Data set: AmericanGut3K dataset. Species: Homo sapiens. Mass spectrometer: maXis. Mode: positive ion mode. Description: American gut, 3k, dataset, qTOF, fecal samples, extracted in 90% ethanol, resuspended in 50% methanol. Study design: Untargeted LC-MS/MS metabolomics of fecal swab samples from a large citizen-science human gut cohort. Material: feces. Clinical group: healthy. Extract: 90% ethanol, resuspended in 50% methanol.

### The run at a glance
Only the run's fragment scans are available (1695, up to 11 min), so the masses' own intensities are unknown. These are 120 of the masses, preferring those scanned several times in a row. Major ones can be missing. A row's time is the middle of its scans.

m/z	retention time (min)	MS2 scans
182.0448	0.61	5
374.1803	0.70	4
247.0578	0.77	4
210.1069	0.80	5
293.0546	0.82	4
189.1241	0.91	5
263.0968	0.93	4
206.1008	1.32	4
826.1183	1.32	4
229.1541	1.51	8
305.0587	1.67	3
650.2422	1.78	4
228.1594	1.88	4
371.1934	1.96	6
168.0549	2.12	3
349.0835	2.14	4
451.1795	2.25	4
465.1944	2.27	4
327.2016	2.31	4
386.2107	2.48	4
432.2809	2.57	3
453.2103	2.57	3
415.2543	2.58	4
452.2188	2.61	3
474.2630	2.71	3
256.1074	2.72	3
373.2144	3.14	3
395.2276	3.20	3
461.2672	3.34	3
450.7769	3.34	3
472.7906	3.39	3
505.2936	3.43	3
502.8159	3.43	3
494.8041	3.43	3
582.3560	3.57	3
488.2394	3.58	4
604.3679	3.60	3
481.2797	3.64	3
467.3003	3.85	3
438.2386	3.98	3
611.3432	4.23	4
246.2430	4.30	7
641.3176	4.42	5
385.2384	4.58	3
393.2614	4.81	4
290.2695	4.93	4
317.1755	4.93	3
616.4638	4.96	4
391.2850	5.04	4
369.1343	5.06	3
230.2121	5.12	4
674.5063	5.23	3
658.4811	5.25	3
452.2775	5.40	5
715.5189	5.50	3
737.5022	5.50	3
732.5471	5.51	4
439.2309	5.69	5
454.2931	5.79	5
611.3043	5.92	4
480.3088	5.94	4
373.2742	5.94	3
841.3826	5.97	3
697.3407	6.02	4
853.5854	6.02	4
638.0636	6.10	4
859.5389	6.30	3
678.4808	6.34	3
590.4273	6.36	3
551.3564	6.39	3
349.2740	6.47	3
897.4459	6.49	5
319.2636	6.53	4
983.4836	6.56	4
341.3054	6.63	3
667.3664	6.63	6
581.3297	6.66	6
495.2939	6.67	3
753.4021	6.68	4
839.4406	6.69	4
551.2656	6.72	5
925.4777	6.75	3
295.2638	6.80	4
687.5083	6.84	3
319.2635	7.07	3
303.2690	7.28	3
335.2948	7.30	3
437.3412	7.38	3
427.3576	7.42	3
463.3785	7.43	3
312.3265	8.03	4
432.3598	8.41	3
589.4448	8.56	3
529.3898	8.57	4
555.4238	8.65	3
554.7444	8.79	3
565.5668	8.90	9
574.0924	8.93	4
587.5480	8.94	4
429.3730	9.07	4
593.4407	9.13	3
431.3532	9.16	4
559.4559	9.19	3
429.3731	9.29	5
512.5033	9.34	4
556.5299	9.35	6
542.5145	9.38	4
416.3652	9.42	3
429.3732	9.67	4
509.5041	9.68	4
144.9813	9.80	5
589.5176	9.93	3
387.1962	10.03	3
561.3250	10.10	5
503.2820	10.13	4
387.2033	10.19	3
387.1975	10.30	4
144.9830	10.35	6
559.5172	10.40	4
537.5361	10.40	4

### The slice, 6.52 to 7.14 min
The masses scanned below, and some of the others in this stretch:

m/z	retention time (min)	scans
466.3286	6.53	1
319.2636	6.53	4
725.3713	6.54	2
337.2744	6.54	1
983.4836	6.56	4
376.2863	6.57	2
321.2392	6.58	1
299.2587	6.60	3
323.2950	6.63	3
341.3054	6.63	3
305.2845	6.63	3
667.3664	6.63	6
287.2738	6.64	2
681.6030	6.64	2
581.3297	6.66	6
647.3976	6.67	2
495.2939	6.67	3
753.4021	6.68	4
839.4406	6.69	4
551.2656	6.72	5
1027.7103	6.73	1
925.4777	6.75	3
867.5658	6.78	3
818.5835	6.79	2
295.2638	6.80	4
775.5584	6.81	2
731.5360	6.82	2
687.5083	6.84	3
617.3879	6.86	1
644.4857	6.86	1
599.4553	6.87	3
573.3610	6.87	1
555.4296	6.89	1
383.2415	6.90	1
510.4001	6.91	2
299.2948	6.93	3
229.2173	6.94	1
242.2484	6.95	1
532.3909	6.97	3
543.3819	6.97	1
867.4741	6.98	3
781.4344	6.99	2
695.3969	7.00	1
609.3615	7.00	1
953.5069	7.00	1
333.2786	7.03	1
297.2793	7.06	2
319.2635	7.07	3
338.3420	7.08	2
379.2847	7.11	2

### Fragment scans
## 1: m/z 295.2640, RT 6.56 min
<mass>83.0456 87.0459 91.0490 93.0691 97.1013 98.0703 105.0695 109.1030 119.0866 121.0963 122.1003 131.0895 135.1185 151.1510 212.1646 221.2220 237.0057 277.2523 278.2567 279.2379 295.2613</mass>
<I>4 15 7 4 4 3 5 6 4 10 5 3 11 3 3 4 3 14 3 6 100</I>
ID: Composition C19H35O2+; not identified further. A better scan would help confirm this.

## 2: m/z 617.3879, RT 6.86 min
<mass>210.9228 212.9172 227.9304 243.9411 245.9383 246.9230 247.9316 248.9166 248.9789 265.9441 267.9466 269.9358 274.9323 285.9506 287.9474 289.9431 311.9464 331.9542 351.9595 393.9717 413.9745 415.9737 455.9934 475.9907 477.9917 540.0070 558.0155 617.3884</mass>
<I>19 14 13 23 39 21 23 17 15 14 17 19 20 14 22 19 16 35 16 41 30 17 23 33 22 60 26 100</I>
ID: Best ion formula, uncertain: C30H58NaO11+. A better scan would help confirm this. Some main peaks are unassigned, so the spectrum may be mixed.

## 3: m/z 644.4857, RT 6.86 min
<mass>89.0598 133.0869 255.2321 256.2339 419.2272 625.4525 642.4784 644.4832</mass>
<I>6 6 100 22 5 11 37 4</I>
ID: Best ion formula, uncertain: C34H71KNO7+. Another ion of the same compound would help confirm this. (p = 0.66).
Peak formulas, by exact mass: 644.4832 precursor; 255.2321 C16H31O2+

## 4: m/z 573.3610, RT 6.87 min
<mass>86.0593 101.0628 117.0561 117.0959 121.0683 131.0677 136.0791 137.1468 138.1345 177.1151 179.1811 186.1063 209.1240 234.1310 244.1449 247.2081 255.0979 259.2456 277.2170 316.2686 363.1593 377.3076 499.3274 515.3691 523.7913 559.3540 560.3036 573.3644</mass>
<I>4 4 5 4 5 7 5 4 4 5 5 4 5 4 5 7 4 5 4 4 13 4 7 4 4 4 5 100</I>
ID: By mass alone: 86.0593 C4H8NO+.

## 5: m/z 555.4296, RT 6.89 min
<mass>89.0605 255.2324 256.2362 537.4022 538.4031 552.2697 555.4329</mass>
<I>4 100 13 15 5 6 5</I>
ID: Candidate ion formulas, none certain: C30H59N4O3S+ 0.10.

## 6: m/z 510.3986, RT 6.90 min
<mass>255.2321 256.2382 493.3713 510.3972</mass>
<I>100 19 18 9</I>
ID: [M+NH4]+ of C26H52O8; a weak lead is CCCCCCCCCCCCCC(=O)OCCOCCOCCOCCOCCOCCO or something close to it. (p = 0.57). Likely class: Fatty Acyls.
Peak formulas, by exact mass: 510.3972 precursor; 493.3713 C26H53O8+; 255.2321 C16H31O2+

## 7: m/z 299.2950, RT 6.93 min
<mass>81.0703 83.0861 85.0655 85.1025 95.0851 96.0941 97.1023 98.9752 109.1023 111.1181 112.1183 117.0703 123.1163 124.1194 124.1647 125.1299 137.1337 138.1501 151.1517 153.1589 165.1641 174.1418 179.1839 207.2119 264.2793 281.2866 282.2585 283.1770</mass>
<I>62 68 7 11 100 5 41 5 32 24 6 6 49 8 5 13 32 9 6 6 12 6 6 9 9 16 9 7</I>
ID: Best ion formula, uncertain: C19H39O2+. Another ion of the same compound would help confirm this. (p = 0.88).
Peak formulas, by exact mass: 123.1163 C9H15+; 95.0851 C7H11+; 85.0655 C5H9O+; 83.0861 C6H11+; 81.0703 C6H9+

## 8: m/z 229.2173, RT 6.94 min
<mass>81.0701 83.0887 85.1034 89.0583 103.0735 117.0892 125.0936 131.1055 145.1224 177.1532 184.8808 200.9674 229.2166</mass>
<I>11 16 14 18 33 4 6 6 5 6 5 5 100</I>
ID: Composition C14H29O2+; not identified further. A better scan would help confirm this.

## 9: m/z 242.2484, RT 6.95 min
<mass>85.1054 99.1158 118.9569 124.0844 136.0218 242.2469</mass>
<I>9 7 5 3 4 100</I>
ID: Best ion formula, uncertain: C15H32NO+.

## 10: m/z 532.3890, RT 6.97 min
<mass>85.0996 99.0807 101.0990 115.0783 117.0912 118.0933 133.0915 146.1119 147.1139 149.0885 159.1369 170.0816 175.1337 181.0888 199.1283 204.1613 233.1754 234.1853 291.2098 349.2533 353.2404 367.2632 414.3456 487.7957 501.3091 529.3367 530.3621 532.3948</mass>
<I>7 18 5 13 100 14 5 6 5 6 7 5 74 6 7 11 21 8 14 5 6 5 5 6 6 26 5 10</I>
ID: By mass alone: 170.0816 C8H12NO3+, 117.0912 C6H13O2+, 99.0807 C6H11O+.

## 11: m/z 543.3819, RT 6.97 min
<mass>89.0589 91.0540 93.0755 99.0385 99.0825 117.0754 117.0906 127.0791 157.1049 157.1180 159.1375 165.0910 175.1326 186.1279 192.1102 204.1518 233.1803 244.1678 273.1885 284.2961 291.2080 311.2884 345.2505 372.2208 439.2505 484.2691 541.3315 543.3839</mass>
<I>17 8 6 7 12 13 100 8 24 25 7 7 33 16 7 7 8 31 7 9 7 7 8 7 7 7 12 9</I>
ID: By mass alone: 91.0540 C7H7+, 89.0589 C4H9O2+. Commonly read as 89.0589 (polyethylene glycol unit), though other structures fit. Candidate ion formulas, none certain: C29H55N2O5S+ 0.14.

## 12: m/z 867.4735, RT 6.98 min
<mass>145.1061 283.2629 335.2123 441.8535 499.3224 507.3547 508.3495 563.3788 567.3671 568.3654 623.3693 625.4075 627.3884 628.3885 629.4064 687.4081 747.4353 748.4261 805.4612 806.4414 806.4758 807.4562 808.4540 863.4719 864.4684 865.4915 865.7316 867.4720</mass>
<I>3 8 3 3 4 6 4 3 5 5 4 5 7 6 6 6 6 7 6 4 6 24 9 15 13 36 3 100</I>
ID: Losses from the precursor: C6H12O6 to 687.4081.

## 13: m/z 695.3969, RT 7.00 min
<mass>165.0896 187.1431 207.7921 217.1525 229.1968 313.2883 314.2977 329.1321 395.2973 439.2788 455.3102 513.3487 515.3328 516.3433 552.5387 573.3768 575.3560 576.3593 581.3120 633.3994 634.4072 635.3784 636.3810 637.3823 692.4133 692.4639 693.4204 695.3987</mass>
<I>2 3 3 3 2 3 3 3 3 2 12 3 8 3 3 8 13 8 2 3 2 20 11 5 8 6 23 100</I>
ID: Best ion formula, uncertain: C35H60NaO12+. A better scan would help confirm this. (p = 0.78).
Peak formulas, by exact mass: 695.3987 precursor; 636.3810 C33H57NaO10+•; 634.4072 C34H59NaO9+•; 633.3994 C34H58NaO9+; 576.3593 C31H53NaO8+•; 516.3433 C29H49NaO6+•; 515.3328 C29H48NaO6+; 455.3102 C27H44NaO4+; 439.2788 C26H40NaO4+; 395.2973 C20H43O7+; 329.1321 C26H17+; 314.2977 C23H38+•; 313.2883 C23H37+; 165.0896 C10H13O2+

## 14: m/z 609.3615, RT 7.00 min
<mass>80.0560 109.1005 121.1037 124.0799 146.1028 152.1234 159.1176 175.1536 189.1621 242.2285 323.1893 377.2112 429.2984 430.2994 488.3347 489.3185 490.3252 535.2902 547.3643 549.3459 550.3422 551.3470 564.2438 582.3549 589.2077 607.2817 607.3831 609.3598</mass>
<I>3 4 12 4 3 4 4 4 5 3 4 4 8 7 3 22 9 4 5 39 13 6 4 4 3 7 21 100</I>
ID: Losses from the precursor: C6H12O6 to 429.2984. By mass alone: 109.1005 C8H13+.

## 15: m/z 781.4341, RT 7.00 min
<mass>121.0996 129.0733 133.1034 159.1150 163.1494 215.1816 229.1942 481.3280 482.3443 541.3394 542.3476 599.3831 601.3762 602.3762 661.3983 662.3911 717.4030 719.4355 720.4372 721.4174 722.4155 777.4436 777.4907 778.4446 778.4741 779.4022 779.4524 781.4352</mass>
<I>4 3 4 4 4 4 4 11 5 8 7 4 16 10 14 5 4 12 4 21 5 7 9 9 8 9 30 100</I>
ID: Best ion formula, uncertain: C39H66NaO14+. A better scan would help confirm this.

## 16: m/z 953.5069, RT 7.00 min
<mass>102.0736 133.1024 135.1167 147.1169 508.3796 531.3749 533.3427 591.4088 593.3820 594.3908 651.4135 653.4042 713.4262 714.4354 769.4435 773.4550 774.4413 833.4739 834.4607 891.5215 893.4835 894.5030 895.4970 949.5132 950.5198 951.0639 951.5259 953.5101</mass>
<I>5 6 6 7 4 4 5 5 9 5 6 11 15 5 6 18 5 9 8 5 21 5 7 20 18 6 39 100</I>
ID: Best ion formula, uncertain: C47H78NaO18+. (p = 0.60).
Peak formulas, by exact mass: 953.5101 precursor; 895.4970 C45H76NaO16+; 893.4835 C45H74NaO16+; 774.4413 C39H66O15+•; 769.4435 C42H66NaO11+; 594.3908 C35H55NaO6+•; 593.3820 C35H54NaO6+; 147.1169 C11H15+; 135.1167 C10H15+

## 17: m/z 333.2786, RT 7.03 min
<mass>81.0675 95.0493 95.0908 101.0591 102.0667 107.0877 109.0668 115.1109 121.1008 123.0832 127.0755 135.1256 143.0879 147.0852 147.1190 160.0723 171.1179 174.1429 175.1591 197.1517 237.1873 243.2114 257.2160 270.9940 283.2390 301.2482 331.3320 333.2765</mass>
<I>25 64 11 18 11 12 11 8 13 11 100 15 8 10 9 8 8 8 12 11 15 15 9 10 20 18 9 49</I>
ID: Best ion formula, uncertain: C22H37O2+. (p = 0.87).
Chance of each structure for C22H36O2 [M+H]+: Ganaxolone, CC(=O)C1CCC2C3CCC4CC(C)(O)CCC4(C)C3CCC12C: 32%; other: 68%
Peak formulas, by exact mass: 333.2765 precursor; 243.2114 C18H27+; 127.0755 C7H11O2+; 121.1008 C9H13+; 115.1109 C7H15O+; 101.0591 C5H9O2+; 95.0493 C6H7O+

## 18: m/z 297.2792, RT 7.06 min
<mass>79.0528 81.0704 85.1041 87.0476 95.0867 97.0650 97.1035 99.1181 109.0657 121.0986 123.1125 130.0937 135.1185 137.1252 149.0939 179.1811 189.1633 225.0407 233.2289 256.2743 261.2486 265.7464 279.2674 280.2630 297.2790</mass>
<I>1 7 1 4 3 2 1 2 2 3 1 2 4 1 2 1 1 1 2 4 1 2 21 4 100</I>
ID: Likely the lipid FA 19:1 (C19H36O2, [M+H]+). (p = 0.85).
Peak formulas, by exact mass: 297.2790 precursor; 279.2674 C19H35O+; 97.0650 C6H9O+; 81.0704 C6H9+

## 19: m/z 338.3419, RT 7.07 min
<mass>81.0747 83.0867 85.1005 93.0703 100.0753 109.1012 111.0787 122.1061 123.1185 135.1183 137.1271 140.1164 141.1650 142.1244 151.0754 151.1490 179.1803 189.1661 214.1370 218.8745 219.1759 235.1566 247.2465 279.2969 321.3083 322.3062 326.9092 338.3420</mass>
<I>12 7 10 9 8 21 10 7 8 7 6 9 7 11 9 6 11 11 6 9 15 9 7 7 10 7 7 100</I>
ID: Best ion formula, uncertain: C22H44NO+.

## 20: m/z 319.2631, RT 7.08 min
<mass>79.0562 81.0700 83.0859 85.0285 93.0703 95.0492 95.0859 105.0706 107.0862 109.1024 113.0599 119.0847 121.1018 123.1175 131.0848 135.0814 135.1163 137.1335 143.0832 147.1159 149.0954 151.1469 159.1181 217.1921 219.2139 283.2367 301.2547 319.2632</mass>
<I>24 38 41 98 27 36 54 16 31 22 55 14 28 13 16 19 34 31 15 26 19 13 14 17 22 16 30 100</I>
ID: Elutes with scan 18, and the two masses fit one molecule, C19H36O2, as [M+H]+ there and [M+Na]+ here. From this scan alone: Composition C21H35O2+; not identified further. (p = 0.99).
Peak formulas, by exact mass: 319.2632 precursor; 151.1469 C11H19+; 149.0954 C10H13O+; 147.1159 C11H15+; 135.1163 C10H15+; 131.0848 C10H11+; 123.1175 C9H15+; 121.1018 C9H13+; 119.0847 C9H11+; 113.0599 C6H9O2+; 107.0862 C8H11+; 105.0706 C8H9+; 95.0859 C7H11+; 95.0492 C6H7O+; 93.0703 C7H9+; 85.0285 C4H5O2+; 83.0859 C6H11+; 81.0700 C6H9+

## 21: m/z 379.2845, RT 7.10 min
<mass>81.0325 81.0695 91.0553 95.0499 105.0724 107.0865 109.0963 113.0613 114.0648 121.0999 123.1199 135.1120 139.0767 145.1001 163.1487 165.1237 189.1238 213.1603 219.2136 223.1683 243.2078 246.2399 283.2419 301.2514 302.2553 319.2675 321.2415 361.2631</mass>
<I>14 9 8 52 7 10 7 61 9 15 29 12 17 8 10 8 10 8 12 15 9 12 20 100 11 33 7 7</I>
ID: Composition C23H39O4+; not identified further. A better scan would help confirm this. (p = 0.96).
Peak formulas, by exact mass: 321.2415 C20H33O3+; 301.2514 C21H33O+; 283.2419 C21H31+; 223.1683 C14H23O2+; 163.1487 C12H19+; 145.1001 C11H13+; 121.0999 C9H13+; 95.0499 C6H7O+; 81.0695 C6H9+; 81.0325 C5H5O+

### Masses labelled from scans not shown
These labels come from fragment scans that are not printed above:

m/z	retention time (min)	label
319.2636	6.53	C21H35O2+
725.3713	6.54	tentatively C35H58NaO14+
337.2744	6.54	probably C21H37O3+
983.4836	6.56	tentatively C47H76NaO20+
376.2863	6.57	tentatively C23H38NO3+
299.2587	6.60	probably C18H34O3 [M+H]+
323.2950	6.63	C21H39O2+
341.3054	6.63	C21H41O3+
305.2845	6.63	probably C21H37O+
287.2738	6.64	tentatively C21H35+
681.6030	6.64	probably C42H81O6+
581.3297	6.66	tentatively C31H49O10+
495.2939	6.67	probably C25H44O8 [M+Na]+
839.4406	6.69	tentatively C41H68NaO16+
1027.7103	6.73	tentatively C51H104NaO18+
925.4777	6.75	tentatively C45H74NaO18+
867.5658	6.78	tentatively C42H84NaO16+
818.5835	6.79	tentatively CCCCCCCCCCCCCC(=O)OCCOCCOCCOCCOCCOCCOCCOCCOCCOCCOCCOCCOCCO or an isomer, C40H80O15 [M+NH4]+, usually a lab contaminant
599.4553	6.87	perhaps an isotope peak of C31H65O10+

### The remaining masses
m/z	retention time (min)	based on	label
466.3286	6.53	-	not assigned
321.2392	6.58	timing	probably [M+Na]+ of the molecule that gives 299.2587 (C18H34O3)
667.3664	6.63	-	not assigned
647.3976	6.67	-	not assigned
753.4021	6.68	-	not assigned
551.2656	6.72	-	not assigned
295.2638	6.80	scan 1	probably C19H35O2+
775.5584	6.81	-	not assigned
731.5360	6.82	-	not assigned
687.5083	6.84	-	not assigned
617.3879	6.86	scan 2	tentatively C30H58NaO11+ (the spectrum may be mixed)
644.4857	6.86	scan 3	tentatively C34H71KNO7+
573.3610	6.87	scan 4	not assigned
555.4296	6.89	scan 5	not assigned
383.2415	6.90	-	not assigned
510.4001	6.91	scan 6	tentatively CCCCCCCCCCCCCC(=O)OCCOCCOCCOCCOCCOCCO or an isomer, C26H52O8 [M+NH4]+, usually a lab contaminant
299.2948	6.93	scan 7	tentatively C19H39O2+
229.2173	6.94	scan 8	probably C14H29O2+
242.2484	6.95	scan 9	tentatively C15H32NO+
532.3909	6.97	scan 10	not assigned
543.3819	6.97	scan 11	not assigned
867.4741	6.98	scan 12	not assigned
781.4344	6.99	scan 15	tentatively C39H66NaO14+
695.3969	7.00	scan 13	tentatively C35H60NaO12+
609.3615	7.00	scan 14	not assigned
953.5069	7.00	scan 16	tentatively C47H78NaO18+
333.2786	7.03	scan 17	tentatively C22H37O2+
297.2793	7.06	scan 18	likely FA 19:1, C19H36O2 [M+H]+
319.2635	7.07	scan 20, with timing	C21H35O2+, though it may just be [M+Na]+ of the molecule that gives 297.2793 (likely FA 19:1)
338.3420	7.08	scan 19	tentatively C22H44NO+
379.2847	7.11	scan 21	probably C23H39O4+

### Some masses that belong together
- At 6.60 min, 2 masses probably come from one molecule, C18H34O3: 299.2587 [M+H]+ and 321.2392 [M+Na]+.